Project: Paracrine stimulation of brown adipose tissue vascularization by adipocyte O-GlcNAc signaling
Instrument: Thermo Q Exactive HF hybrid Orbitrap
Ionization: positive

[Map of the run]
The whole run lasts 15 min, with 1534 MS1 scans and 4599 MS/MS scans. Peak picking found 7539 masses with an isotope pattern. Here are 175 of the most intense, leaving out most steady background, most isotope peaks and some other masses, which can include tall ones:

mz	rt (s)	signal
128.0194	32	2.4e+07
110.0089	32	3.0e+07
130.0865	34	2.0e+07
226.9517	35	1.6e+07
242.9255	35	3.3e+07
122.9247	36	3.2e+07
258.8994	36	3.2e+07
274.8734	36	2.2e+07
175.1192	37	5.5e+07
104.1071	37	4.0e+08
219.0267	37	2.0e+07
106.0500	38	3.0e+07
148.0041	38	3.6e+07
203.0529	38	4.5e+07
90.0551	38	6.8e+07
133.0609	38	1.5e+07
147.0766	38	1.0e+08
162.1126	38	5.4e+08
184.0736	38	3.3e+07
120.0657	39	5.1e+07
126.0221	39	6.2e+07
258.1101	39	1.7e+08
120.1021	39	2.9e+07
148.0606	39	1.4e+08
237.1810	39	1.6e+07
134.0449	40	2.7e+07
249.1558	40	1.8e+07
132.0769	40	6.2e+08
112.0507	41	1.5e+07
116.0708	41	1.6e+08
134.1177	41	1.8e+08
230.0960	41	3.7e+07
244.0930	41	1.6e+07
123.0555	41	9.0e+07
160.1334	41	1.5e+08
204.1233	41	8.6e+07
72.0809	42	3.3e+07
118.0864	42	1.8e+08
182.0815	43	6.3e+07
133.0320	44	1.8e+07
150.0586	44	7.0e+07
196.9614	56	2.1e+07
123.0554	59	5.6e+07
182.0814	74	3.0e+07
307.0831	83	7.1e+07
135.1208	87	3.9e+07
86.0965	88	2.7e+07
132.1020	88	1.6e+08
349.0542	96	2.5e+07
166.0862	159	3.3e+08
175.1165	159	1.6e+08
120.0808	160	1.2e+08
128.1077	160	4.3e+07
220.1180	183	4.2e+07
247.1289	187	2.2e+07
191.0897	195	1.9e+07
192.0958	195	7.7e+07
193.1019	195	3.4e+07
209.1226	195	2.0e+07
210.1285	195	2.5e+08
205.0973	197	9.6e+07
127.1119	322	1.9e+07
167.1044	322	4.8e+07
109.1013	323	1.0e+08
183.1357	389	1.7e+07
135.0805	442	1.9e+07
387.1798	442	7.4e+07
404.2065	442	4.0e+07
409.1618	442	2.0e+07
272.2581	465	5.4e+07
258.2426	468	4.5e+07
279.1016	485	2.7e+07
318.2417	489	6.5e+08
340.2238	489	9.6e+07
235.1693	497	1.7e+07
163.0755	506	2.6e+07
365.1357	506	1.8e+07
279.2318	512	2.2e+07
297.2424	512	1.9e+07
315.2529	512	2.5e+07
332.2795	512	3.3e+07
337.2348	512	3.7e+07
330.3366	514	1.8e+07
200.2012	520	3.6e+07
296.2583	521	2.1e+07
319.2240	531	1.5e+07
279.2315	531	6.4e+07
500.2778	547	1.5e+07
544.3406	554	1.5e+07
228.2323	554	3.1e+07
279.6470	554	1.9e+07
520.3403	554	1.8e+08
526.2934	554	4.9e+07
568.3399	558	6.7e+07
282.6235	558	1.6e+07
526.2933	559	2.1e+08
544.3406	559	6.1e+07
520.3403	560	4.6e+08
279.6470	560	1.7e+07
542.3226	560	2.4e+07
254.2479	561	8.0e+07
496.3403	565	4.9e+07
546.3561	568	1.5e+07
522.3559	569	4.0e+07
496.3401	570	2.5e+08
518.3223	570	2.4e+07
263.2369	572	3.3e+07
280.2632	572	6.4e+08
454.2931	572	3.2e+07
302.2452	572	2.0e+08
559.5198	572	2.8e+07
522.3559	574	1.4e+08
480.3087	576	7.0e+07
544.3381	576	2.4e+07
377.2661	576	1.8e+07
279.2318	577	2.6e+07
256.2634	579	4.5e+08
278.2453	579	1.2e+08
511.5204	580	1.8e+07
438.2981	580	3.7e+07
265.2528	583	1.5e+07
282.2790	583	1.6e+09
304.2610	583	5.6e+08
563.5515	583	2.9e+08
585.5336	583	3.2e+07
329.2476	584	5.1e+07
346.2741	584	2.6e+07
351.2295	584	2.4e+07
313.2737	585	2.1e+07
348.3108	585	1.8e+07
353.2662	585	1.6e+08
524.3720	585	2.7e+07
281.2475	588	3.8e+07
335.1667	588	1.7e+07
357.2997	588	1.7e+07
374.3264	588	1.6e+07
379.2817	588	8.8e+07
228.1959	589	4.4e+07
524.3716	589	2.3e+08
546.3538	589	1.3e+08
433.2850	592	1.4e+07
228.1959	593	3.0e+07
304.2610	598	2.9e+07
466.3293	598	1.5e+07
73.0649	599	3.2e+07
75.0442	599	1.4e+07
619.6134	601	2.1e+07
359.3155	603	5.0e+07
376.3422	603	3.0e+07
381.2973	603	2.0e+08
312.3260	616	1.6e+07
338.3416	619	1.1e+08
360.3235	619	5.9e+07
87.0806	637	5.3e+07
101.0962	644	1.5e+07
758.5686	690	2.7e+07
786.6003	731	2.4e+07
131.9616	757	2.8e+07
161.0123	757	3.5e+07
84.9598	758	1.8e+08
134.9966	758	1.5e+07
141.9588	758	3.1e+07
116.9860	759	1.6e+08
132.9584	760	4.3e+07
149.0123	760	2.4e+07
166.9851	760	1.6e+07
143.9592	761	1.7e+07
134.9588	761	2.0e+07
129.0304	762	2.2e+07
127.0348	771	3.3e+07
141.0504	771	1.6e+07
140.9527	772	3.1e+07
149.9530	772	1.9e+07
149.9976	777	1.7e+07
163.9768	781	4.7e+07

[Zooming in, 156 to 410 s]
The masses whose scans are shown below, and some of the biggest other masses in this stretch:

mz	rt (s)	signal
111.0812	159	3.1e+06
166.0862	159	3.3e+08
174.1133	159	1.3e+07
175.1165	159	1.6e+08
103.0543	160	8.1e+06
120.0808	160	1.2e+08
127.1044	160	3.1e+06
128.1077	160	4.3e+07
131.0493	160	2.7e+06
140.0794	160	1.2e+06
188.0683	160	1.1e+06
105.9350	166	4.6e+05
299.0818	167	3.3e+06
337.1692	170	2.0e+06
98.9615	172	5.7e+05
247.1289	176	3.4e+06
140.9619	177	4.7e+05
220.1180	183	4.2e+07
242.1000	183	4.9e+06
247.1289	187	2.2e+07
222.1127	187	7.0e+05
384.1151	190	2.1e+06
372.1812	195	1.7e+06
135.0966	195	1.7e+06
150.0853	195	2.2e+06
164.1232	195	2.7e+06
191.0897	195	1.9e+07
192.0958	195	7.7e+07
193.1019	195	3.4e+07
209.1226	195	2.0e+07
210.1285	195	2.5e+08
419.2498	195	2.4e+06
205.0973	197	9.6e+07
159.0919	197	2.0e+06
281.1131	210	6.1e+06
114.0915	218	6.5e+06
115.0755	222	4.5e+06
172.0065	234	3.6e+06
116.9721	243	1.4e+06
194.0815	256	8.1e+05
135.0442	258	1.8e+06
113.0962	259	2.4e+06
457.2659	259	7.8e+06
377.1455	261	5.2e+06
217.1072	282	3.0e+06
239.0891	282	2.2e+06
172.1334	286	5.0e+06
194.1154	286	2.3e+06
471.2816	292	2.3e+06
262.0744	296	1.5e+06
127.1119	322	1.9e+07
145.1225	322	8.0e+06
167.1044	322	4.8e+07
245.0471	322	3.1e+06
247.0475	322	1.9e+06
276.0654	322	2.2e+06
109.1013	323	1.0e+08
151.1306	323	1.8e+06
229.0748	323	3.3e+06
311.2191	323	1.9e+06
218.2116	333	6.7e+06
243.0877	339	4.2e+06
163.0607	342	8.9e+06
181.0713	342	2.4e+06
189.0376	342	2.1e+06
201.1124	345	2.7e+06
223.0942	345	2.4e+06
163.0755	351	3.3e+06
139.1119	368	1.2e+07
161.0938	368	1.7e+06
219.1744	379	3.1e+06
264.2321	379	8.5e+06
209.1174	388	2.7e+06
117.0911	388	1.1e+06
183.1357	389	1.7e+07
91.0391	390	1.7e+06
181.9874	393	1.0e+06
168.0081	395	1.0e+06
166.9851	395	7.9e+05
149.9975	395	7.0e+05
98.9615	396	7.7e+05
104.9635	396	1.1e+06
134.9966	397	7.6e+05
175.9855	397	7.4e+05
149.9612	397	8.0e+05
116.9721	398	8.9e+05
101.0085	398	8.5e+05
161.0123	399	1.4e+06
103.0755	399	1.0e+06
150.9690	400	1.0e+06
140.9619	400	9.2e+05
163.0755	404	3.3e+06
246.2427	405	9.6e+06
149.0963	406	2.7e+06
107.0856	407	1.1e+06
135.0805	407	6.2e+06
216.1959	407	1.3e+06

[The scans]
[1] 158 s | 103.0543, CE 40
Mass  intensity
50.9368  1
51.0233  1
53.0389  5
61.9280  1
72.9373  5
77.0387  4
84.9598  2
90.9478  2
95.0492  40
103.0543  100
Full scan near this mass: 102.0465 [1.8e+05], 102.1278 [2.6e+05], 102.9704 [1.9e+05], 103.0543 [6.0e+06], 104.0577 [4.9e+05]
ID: Best ion formula, uncertain: C8H7+.

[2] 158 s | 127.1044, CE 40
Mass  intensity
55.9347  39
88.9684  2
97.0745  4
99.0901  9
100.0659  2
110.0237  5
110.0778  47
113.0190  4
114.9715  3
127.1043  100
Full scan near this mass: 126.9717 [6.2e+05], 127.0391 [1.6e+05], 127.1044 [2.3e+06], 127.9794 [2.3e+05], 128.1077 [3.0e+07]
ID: Neutral losses: NH3 to 110.0778.

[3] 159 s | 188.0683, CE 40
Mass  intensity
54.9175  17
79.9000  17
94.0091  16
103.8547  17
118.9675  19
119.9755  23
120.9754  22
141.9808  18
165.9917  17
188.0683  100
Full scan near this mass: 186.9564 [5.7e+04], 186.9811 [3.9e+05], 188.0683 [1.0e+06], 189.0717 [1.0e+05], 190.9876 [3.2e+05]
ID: The ion is C9H11NNaO2+. Another ion of the same compound would help confirm this. Much of the strong signal is not assigned to this ion.

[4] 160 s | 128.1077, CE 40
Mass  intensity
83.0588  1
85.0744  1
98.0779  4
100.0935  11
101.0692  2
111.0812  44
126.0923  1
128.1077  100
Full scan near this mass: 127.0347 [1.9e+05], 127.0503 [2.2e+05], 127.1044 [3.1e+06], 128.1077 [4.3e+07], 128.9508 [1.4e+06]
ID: Best ion formula, uncertain: C7H14NO+. Confidence 0.79.
Annotated peaks: 128.1077: C7H14NO+ (precursor) | 111.0812: C7H11O+ (loss of NH3)

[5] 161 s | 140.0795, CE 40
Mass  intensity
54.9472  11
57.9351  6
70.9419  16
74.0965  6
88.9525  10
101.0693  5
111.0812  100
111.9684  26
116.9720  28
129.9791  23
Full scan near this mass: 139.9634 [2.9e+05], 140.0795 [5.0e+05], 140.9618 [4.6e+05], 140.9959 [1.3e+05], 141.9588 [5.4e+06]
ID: No annotation.

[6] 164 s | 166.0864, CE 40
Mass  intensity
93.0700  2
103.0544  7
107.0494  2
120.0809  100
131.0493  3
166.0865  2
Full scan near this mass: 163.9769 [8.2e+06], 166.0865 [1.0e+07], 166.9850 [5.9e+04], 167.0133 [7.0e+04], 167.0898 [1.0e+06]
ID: Putatively Phenylalanine (C9H11NO2, [M+H]+): NC(Cc1ccccc1)C(=O)O.
Annotated peaks: 166.0865: C9H12NO2+ (precursor) | 131.0493: C9H7O+ (loss of H2O + NH3) | 120.0809: C8H10N+ (loss of CH2O2) | 107.0494: C7H7O+ (loss of C2H5NO) | 103.0544: C8H7+ (loss of CH5NO2) | 93.0700: C7H9+ (loss of C2H3NO2)

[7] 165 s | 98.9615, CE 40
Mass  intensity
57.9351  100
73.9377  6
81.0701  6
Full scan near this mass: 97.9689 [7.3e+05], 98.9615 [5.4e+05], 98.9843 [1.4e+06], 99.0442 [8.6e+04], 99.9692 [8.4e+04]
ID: Likely inorganic or metal-containing ion. Confidence 0.80. The spectrum may be mixed.

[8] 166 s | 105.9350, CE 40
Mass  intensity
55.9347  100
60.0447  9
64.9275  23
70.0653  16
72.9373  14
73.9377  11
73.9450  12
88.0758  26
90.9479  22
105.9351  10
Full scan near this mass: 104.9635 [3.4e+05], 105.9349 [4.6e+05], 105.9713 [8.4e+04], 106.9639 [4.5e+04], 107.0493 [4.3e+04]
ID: Likely inorganic or metal-containing ion. Confidence 0.80.

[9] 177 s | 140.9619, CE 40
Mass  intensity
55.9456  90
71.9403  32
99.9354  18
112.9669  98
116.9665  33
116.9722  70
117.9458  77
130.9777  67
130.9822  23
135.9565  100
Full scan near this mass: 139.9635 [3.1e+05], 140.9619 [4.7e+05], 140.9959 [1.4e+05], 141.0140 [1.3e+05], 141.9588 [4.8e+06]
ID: Likely inorganic or metal-containing ion. Confidence 0.80.

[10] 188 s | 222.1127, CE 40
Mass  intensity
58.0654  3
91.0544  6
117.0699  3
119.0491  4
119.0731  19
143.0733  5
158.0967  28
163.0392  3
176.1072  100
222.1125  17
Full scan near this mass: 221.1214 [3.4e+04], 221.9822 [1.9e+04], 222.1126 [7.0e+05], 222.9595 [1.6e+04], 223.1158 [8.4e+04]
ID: Tentatively 2-(2-oxopropylamino)-3-phenylpropanoic acid, CC(=O)CNC(Cc1ccccc1)C(=O)O (C12H15NO3, [M+H]+). Confidence 0.64.
Chance of each structure for C12H15NO3 [M+H]+: 2-(2-oxopropylamino)-3-phenylpropanoic acid, CC(=O)CNC(Cc1ccccc1)C(=O)O 64% | none of these 36%
Annotated peaks: 222.1125: C12H16NO3+ (precursor) | 176.1072: C11H14NO+ (loss of CH2O2) | 158.0967: C11H12N+ (loss of CH2O2 + H2O) | 119.0731: C8H9N+• | 119.0491: C8H7O+ | 91.0544: C7H7+

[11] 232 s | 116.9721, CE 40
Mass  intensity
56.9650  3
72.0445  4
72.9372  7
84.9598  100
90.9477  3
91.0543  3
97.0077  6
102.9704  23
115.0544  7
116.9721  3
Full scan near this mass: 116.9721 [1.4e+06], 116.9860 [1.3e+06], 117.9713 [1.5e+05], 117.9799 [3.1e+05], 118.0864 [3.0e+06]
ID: Likely inorganic or metal-containing ion. Confidence 0.80. The spectrum may be mixed.

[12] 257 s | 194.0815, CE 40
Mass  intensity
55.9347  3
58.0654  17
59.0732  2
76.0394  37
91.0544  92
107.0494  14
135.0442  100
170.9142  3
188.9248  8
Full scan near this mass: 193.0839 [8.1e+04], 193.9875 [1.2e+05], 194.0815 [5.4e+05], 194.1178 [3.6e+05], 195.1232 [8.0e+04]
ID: Likely Phenylacetylglycine, O=C(O)CNC(=O)Cc1ccccc1 (C10H11NO3, [M+H]+). Confidence 0.90. The spectrum may be mixed.
Chance of each structure for C10H11NO3 [M+H]+: Phenylacetylglycine, O=C(O)CNC(=O)Cc1ccccc1 90% | none of these 10%
Annotated peaks: 135.0442: C8H7O2+ (loss of C2H5NO) | 107.0494: C7H7O+ (loss of C3H5NO2) | 91.0544: C7H7+ benzyl/tropylium | 76.0394: C2H6NO2+ | 58.0654: C3H8N+

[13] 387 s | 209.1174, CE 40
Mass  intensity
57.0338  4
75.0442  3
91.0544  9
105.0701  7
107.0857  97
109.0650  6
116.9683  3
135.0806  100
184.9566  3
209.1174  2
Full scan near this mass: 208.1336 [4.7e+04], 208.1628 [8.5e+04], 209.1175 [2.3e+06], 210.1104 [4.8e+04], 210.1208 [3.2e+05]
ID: The ion is C12H17O3+. Confidence 1.00.
Annotated peaks: 209.1174: C12H17O3+ (precursor) | 135.0806: C9H11O+ (loss of C3H6O2) | 109.0650: C7H9O+ | 107.0857: C8H11+ | 105.0701: C8H9+ | 91.0544: C7H7+

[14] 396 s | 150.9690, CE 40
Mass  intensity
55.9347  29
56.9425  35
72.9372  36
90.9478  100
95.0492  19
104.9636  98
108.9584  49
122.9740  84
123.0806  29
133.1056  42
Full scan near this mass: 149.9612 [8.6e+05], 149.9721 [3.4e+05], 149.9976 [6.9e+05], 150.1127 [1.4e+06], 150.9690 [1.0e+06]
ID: Neutral losses: CO to 122.9740, C2H2O to 108.9584, CH2O2 to 104.9636, C2H4O2 to 90.9478.

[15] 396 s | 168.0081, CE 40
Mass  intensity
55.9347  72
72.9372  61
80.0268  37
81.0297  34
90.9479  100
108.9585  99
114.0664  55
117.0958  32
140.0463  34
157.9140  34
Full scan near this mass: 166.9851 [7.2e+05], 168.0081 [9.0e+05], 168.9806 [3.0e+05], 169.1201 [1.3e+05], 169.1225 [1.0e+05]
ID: Likely inorganic or metal-containing ion. Confidence 0.65.

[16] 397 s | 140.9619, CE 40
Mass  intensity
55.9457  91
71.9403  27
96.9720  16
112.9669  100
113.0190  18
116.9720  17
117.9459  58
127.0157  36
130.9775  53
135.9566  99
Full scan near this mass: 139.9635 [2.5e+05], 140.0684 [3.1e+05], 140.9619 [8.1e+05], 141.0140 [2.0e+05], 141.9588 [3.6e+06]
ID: Likely inorganic or metal-containing ion. Confidence 0.80.

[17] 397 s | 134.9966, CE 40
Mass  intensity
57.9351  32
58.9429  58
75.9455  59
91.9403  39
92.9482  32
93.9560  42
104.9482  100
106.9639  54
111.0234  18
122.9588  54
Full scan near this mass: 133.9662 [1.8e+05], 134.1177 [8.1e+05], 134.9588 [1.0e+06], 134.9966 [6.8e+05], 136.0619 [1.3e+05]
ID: Likely inorganic or metal-containing ion. Confidence 0.80. The spectrum may be mixed.

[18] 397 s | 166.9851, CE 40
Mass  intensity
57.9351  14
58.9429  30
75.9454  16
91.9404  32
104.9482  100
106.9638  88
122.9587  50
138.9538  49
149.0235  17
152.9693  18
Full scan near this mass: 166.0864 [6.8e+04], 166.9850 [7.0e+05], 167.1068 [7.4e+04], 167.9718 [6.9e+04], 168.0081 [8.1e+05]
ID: Likely inorganic or metal-containing ion. Confidence 0.80.

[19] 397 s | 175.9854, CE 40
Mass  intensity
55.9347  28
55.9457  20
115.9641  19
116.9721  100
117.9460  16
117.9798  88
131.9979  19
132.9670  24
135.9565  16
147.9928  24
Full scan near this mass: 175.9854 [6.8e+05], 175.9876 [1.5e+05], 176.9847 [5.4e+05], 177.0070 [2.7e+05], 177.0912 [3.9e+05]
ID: Likely inorganic or metal-containing ion. Confidence 0.80.

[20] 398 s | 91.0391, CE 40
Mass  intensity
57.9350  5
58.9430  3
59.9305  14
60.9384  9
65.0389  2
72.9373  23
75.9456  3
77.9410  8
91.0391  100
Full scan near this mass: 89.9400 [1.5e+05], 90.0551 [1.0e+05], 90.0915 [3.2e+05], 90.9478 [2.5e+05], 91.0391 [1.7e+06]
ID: C3H7O3+; most likely C3H6O3 as [M+H]+. No structure assigned.

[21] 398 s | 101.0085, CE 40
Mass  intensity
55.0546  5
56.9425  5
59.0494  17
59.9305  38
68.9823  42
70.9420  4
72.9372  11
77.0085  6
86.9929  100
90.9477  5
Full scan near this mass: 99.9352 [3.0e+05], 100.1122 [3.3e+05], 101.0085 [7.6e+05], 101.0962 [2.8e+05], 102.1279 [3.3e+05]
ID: Likely magnesium adduct ion: MgC2H5O3+. Confidence 0.97.

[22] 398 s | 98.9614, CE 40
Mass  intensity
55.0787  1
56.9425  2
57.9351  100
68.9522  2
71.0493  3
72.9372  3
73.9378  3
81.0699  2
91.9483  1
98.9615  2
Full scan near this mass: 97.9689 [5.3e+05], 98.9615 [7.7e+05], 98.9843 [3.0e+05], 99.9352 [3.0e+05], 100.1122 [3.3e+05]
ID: Likely inorganic or metal-containing ion. Confidence 0.80.

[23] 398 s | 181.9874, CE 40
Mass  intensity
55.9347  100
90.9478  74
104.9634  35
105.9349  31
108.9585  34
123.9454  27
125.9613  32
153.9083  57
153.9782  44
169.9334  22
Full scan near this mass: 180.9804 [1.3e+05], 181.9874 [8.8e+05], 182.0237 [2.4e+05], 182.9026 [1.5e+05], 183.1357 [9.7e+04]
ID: Likely inorganic or metal-containing ion. Confidence 0.80.

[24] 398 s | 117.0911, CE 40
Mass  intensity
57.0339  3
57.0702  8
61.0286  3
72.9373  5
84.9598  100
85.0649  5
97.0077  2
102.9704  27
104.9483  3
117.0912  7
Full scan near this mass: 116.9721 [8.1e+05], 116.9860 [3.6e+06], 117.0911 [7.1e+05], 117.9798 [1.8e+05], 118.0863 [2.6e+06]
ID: Best ion formula, uncertain: C6H13O2+. Much of the strong signal is not assigned to this ion. The spectrum may be mixed.

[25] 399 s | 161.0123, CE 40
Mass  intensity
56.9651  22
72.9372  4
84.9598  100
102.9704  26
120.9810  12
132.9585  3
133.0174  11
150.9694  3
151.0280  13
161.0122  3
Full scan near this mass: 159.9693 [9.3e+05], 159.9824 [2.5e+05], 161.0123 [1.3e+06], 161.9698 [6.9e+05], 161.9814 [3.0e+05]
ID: Likely calcium adduct ion: CaC4H9O4+. Confidence 0.79.

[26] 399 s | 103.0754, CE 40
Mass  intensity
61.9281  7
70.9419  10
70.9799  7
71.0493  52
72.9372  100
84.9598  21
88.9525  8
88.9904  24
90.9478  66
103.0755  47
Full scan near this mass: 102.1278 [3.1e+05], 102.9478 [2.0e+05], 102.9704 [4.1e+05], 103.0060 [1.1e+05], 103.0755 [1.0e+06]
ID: C5H11O2+; most likely C5H10O2 as [M+H]+. No structure assigned. Much of the strong signal is not assigned to this ion.

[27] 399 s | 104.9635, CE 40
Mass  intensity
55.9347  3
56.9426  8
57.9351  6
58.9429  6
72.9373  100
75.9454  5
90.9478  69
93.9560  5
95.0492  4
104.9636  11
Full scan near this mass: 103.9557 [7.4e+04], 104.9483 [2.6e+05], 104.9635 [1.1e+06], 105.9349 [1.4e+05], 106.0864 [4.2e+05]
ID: Likely inorganic or metal-containing ion. Confidence 0.80.

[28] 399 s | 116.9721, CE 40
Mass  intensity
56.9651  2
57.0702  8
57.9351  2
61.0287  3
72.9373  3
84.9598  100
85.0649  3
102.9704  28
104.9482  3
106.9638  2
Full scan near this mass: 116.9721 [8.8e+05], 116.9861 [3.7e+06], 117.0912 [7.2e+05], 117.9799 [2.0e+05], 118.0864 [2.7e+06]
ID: Likely inorganic or metal-containing ion. Confidence 0.80. The spectrum may be mixed.

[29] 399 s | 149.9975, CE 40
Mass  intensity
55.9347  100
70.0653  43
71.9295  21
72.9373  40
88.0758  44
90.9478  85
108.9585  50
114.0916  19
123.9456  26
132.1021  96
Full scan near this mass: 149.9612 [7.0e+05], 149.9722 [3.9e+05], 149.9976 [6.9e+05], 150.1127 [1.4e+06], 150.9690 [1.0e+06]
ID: Likely inorganic or metal-containing ion. Confidence 0.80. The spectrum may be mixed.

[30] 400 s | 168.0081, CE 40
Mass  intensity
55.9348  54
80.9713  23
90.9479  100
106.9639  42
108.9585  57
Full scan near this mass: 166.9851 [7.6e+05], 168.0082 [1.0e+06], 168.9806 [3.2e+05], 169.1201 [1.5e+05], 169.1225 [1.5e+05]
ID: Likely inorganic or metal-containing ion. Confidence 0.80.

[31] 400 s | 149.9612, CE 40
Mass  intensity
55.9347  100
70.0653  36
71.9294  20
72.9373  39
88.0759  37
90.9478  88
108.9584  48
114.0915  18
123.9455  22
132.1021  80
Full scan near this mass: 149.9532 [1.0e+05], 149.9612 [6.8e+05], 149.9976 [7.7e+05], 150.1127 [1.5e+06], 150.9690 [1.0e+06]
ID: Likely inorganic or metal-containing ion. Confidence 0.80. The spectrum may be mixed.

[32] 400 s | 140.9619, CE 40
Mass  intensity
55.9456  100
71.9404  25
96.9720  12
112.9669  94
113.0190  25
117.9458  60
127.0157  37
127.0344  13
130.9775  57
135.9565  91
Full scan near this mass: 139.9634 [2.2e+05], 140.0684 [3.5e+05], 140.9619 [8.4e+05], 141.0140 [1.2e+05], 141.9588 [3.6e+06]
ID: Likely inorganic or metal-containing ion. Confidence 0.80.

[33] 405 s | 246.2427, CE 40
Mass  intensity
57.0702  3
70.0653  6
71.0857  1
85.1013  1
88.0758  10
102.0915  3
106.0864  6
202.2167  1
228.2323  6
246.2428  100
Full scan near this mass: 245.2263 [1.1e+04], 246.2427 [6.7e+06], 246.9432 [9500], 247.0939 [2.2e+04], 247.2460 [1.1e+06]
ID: The ion is C14H32NO2+. Confidence 1.00.
Annotated peaks: 246.2428: C14H32NO2+ (precursor) | 228.2323: C14H30NO+ (loss of H2O) | 202.2167: C12H28NO+ (loss of C2H4O) | 85.1013: C6H13+ | 71.0857: C5H11+ | 57.0702: C4H9+

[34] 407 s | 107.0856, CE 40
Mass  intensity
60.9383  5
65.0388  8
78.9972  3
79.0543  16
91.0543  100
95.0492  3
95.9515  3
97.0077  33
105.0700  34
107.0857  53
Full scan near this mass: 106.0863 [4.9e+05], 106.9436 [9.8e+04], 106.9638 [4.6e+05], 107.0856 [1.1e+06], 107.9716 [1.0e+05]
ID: The ion is C8H11+. Confidence 1.00.
Chance of each structure for C8H12O [M+H-H2O]+: 2,5-dimethylcyclohexa-2,4-dien-1-ol, CC1=CC=C(C)C(O)C1 7% | 1,5-dimethylcyclohexa-2,4-dien-1-ol, CC1=CC=CC(C)(O)C1 6% | 1,4-dimethylcyclohexa-2,4-dien-1-ol, CC1=CCC(C)(O)C=C1 5% | none of these 82%
Annotated peaks: 107.0857: C8H11+ (precursor) | 91.0543: C7H7+ (loss of CH4) | 79.0543: C6H7+ (loss of C2H4) | 65.0388: C5H5+ (loss of C3H6)

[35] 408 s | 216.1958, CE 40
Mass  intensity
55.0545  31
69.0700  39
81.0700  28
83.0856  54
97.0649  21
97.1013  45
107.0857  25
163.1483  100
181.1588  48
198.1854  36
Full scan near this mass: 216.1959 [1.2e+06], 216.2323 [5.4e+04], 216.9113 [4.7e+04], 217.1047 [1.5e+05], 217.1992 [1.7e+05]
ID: The ion is C12H26NO2+. Confidence 1.00.
Annotated peaks: 198.1854: C12H24NO+ (loss of H2O) | 181.1588: C12H21O+ (loss of H2O + NH3) | 163.1483: C12H19+ (loss of 2 H2O + NH3) | 107.0857: C8H11+ | 97.1013: C7H13+ | 97.0649: C6H9O+ | 83.0856: C6H11+ | 81.0700: C6H9+ | 69.0700: C5H9+ | 55.0545: C4H7+

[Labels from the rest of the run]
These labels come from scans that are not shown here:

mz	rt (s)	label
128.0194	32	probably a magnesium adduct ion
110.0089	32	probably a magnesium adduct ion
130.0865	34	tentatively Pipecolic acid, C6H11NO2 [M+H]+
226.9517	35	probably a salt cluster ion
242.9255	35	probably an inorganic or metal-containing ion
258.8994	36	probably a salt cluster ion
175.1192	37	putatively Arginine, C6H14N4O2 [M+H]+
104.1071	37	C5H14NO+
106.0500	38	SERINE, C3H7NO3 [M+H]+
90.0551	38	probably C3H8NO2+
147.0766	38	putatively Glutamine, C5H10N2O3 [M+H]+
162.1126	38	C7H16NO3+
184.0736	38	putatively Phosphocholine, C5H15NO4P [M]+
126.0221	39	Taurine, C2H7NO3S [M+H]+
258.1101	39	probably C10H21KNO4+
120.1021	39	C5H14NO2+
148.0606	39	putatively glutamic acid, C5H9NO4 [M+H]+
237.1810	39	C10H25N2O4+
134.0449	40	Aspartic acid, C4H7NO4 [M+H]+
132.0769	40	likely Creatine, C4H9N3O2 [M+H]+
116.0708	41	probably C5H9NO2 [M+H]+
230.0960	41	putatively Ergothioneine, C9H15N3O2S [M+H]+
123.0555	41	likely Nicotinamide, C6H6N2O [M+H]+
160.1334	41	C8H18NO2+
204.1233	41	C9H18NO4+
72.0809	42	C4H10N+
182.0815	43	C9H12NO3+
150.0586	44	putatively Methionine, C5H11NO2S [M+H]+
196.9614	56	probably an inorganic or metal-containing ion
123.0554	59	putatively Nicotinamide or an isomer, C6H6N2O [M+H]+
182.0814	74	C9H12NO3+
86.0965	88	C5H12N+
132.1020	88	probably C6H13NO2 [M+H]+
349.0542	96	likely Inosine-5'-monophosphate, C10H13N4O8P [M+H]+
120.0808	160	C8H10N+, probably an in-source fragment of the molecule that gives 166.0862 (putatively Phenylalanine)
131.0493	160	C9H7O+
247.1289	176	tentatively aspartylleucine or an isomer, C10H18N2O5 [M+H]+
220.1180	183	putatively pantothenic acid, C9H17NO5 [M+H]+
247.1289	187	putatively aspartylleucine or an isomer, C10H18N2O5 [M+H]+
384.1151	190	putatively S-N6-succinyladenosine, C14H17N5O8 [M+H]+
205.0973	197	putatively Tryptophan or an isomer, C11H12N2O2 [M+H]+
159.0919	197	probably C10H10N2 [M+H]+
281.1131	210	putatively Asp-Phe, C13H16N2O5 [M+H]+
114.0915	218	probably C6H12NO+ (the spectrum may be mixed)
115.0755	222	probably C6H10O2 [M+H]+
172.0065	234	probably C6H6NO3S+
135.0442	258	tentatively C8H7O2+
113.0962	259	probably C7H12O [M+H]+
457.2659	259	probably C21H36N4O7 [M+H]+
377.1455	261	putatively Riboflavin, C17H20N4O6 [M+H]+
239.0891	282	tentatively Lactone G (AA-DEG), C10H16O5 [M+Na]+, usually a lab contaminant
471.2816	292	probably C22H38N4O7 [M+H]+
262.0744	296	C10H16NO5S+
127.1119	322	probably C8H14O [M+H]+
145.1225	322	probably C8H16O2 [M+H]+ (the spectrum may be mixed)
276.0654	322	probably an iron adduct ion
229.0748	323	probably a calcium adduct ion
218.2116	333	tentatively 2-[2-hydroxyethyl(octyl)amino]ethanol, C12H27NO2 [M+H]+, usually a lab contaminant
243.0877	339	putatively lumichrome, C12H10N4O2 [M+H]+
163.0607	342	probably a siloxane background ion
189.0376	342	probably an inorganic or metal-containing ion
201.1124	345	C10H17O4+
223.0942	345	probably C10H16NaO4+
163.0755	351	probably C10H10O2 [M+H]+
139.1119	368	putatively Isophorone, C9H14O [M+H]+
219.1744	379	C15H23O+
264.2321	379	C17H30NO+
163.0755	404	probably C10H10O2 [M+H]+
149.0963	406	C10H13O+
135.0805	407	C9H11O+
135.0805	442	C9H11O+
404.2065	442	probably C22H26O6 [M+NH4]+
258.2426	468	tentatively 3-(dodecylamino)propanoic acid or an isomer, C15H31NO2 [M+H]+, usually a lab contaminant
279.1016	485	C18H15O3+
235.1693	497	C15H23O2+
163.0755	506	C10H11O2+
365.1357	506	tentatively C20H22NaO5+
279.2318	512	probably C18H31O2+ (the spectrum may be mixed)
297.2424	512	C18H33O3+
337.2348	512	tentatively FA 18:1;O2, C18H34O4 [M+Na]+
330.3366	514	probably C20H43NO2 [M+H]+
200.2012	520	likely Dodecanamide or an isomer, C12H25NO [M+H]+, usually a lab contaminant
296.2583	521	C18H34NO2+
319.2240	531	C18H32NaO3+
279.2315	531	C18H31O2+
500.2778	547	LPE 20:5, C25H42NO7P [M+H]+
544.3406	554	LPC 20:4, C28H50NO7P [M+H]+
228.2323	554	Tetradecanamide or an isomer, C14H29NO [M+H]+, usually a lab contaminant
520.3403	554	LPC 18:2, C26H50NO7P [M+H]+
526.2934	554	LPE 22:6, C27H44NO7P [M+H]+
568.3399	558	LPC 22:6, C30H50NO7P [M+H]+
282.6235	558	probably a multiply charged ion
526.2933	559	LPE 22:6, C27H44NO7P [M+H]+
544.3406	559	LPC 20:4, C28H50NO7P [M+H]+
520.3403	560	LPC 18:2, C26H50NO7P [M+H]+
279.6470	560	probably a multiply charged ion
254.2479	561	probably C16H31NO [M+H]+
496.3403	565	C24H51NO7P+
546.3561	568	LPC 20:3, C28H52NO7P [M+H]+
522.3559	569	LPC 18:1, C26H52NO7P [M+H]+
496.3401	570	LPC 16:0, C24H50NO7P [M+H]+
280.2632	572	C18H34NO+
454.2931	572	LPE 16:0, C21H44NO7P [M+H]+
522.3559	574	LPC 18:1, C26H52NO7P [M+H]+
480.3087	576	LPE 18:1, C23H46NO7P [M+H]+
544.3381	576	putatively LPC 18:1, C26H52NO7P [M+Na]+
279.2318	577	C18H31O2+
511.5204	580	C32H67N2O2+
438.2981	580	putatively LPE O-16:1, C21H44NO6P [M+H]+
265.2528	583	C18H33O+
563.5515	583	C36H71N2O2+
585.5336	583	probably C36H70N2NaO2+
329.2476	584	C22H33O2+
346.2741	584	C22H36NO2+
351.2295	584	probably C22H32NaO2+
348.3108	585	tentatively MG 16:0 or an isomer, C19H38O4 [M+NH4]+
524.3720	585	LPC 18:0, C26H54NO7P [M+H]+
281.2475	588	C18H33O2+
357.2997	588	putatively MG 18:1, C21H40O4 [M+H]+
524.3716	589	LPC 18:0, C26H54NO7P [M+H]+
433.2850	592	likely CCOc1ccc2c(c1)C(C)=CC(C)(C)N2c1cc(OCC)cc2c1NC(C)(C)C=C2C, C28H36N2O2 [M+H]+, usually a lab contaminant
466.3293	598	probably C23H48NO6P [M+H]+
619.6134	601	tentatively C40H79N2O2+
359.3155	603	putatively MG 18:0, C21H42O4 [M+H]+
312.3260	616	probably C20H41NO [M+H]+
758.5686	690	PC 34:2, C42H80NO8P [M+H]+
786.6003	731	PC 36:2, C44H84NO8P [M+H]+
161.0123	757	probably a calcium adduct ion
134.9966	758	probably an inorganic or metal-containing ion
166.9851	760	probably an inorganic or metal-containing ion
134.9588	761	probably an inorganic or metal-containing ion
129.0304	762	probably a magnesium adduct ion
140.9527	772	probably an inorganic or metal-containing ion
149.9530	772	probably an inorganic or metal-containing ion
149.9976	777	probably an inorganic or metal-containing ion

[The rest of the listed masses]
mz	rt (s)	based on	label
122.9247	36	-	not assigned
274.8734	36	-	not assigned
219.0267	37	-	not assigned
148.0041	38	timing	probably [M+Na]+ of the molecule that gives 126.0221 (Taurine)
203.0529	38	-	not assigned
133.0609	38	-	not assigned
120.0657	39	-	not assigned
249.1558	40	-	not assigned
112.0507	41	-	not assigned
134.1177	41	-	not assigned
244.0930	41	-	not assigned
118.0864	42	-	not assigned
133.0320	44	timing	probably [M+H-NH3]+ of the molecule that gives 150.0586 (putatively Methionine)
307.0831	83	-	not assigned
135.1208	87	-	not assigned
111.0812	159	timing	probably an in-source fragment of the molecule that gives 128.1077 (tentatively C7H14NO+)
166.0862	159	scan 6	putatively Phenylalanine, C9H11NO2 [M+H]+
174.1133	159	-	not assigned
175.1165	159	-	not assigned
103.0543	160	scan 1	tentatively C8H7+
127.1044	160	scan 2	not assigned
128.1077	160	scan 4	tentatively C7H14NO+
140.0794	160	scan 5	not assigned
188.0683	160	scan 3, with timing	probably [M+Na]+ of the molecule that gives 166.0862 (putatively Phenylalanine)
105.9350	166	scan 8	probably an inorganic or metal-containing ion
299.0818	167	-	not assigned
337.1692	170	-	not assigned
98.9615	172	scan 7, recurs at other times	probably an inorganic or metal-containing ion (perhaps background, or a peak's tail)
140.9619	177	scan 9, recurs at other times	probably an inorganic or metal-containing ion (perhaps background, or a peak's tail)
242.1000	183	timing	probably [M+Na]+ of the molecule that gives 220.1180 (putatively pantothenic acid)
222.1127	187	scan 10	tentatively 2-(2-oxopropylamino)-3-phenylpropanoic acid, C12H15NO3 [M+H]+
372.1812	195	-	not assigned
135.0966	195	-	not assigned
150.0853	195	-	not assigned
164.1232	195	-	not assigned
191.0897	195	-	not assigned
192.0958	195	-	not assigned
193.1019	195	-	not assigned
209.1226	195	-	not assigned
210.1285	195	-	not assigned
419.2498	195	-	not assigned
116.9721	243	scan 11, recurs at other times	probably an inorganic or metal-containing ion (perhaps background, or a peak's tail)
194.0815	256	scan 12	likely Phenylacetylglycine, C10H11NO3 [M+H]+ (the spectrum may be mixed)
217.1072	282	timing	probably [M+H]+ of the molecule that gives 239.0891 (tentatively Lactone G (AA-DEG)), usually a lab contaminant
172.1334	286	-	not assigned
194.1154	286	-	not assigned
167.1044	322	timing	probably [M+Na]+ of the molecule that gives 145.1225 (C8H16O2)
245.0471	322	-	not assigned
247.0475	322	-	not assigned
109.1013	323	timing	probably [M+H-2H2O]+ of the molecule that gives 145.1225 (C8H16O2)
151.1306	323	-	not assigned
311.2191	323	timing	probably [2M+Na]+ of the molecule that gives 145.1225 (C8H16O2)
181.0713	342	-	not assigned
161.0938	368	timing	probably [M+Na]+ of the molecule that gives 139.1119 (putatively Isophorone)
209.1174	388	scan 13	C12H17O3+
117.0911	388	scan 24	tentatively C6H13O2+ (the spectrum may be mixed)
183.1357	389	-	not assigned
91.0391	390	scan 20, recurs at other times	probably C3H6O3 [M+H]+ (perhaps background, or a peak's tail)
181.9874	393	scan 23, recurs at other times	probably an inorganic or metal-containing ion (perhaps background, or a peak's tail)
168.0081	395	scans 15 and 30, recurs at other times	probably an inorganic or metal-containing ion (perhaps background, or a peak's tail)
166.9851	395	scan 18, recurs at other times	probably an inorganic or metal-containing ion (perhaps background, or a peak's tail)
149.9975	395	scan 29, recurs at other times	probably an inorganic or metal-containing ion (perhaps background, or a peak's tail)
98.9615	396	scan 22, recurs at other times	probably an inorganic or metal-containing ion (perhaps background, or a peak's tail)
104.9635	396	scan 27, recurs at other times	probably an inorganic or metal-containing ion (perhaps background, or a peak's tail)
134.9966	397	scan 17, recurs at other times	probably an inorganic or metal-containing ion (perhaps background, or a peak's tail)
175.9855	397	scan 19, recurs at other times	probably an inorganic or metal-containing ion (perhaps background, or a peak's tail)
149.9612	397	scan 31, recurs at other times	probably an inorganic or metal-containing ion (perhaps background, or a peak's tail)
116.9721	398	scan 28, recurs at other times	probably an inorganic or metal-containing ion (perhaps background, or a peak's tail)
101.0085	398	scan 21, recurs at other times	probably a magnesium adduct ion (perhaps background, or a peak's tail)
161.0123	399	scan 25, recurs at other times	probably a calcium adduct ion (perhaps background, or a peak's tail)
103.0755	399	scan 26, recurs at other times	probably C5H10O2 [M+H]+ (the spectrum may be mixed) (perhaps background, or a peak's tail)
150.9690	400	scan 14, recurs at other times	not assigned (perhaps background, or a peak's tail)
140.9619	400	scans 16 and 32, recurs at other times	probably an inorganic or metal-containing ion (perhaps background, or a peak's tail)
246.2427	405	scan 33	C14H32NO2+
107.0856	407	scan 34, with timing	C8H11+, probably an in-source fragment of the molecule that gives 216.1959 (C12H26NO2+)
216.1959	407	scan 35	C12H26NO2+
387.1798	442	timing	probably [M+H]+ of the molecule that gives 404.2065 (C22H26O6)
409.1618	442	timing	probably [M+Na]+ of the molecule that gives 404.2065 (C22H26O6)
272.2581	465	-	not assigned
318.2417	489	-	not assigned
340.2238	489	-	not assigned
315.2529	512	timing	probably [M+H]+ of the molecule that gives 337.2348 (tentatively FA 18:1;O2)
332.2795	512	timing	probably [M+NH4]+ of the molecule that gives 337.2348 (tentatively FA 18:1;O2)
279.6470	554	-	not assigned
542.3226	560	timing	probably [M+Na]+ of the molecule that gives 520.3403 (LPC 18:2)
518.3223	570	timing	probably [M+Na]+ of the molecule that gives 496.3401 (LPC 16:0)
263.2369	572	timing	probably [M+H-NH3]+ of the molecule that gives 280.2632 (C18H33NO)
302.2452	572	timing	probably [M+Na]+ of the molecule that gives 280.2632 (C18H33NO)
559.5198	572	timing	probably [2M+H]+ of the molecule that gives 280.2632 (C18H33NO)
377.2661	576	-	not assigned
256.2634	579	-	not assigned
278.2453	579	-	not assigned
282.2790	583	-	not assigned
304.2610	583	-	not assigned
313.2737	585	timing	probably [M+H-H2O]+ of the molecule that gives 348.3108 (tentatively MG 16:0 or an isomer)
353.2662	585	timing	probably [M+Na]+ of the molecule that gives 348.3108 (tentatively MG 16:0 or an isomer)
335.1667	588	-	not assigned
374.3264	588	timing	probably [M+NH4]+ of the molecule that gives 357.2997 (putatively MG 18:1)
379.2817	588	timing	probably [M+Na]+ of the molecule that gives 357.2997 (putatively MG 18:1)
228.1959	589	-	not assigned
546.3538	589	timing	probably [M+Na]+ of the molecule that gives 524.3716 (LPC 18:0)
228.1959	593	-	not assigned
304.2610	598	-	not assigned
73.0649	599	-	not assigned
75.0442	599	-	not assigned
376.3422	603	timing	probably [M+NH4]+ of the molecule that gives 359.3155 (putatively MG 18:0)
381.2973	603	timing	probably [M+Na]+ of the molecule that gives 359.3155 (putatively MG 18:0)
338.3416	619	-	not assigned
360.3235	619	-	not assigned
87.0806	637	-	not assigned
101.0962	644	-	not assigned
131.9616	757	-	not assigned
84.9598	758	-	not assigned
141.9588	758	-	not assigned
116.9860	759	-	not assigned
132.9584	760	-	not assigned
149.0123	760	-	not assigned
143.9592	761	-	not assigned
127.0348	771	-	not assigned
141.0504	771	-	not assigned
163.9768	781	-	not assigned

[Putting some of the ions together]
- At 39 s, 2 masses probably come from one molecule, Taurine (C2H7NO3S): 126.0221 [M+H]+ and 148.0041 [M+Na]+.
- At 44 s, 2 masses probably come from one molecule, putatively Methionine (C5H11NO2S): 150.0586 [M+H]+ and 133.0320 [M+H-NH3]+.
- At 159 s, 3 masses probably come from one molecule, putatively Phenylalanine (C9H11NO2): 166.0862 [M+H]+, 188.0683 [M+Na]+ and 120.0808 fragment.
- At 183 s, 2 masses probably come from one molecule, putatively pantothenic acid (C9H17NO5): 220.1180 [M+H]+ and 242.1000 [M+Na]+.
- At 282 s, 2 masses probably come from one molecule, tentatively Lactone G (AA-DEG) (C10H16O5), usually a lab contaminant: 239.0891 [M+Na]+ and 217.1072 [M+H]+.
- At 322 s, 4 masses probably come from one molecule, C8H16O2: 145.1225 [M+H]+, 167.1044 [M+Na]+, 109.1013 [M+H-2H2O]+ and 311.2191 [2M+Na]+.
- At 368 s, 2 masses probably come from one molecule, putatively Isophorone (C9H14O): 139.1119 [M+H]+ and 161.0938 [M+Na]+.
- At 442 s, 3 masses probably come from one molecule, C22H26O6: 404.2065 [M+NH4]+, 387.1798 [M+H]+ and 409.1618 [M+Na]+.
- At 512 s, 3 masses probably come from one molecule, tentatively FA 18:1;O2 (C18H34O4): 337.2348 [M+Na]+, 315.2529 [M+H]+ and 332.2795 [M+NH4]+.
- At 560 s, 2 masses probably come from one molecule, LPC 18:2 (C26H50NO7P): 520.3403 [M+H]+ and 542.3226 [M+Na]+.
- At 570 s, 2 masses probably come from one molecule, LPC 16:0 (C24H50NO7P): 496.3401 [M+H]+ and 518.3223 [M+Na]+.
- At 572 s, 4 masses probably come from one molecule, C18H33NO: 280.2632 [M+H]+, 302.2452 [M+Na]+, 559.5198 [2M+H]+ and 263.2369 [M+H-NH3]+.
- At 585 s, 3 masses probably come from one molecule, tentatively MG 16:0 or an isomer (C19H38O4): 348.3108 [M+NH4]+, 353.2662 [M+Na]+ and 313.2737 [M+H-H2O]+.
- At 588 s, 3 masses probably come from one molecule, putatively MG 18:1 (C21H40O4): 357.2997 [M+H]+, 379.2817 [M+Na]+ and 374.3264 [M+NH4]+.
- At 589 s, 2 masses probably come from one molecule, LPC 18:0 (C26H54NO7P): 524.3716 [M+H]+ and 546.3538 [M+Na]+.
- At 603 s, 3 masses probably come from one molecule, putatively MG 18:0 (C21H42O4): 359.3155 [M+H]+, 381.2973 [M+Na]+ and 376.3422 [M+NH4]+.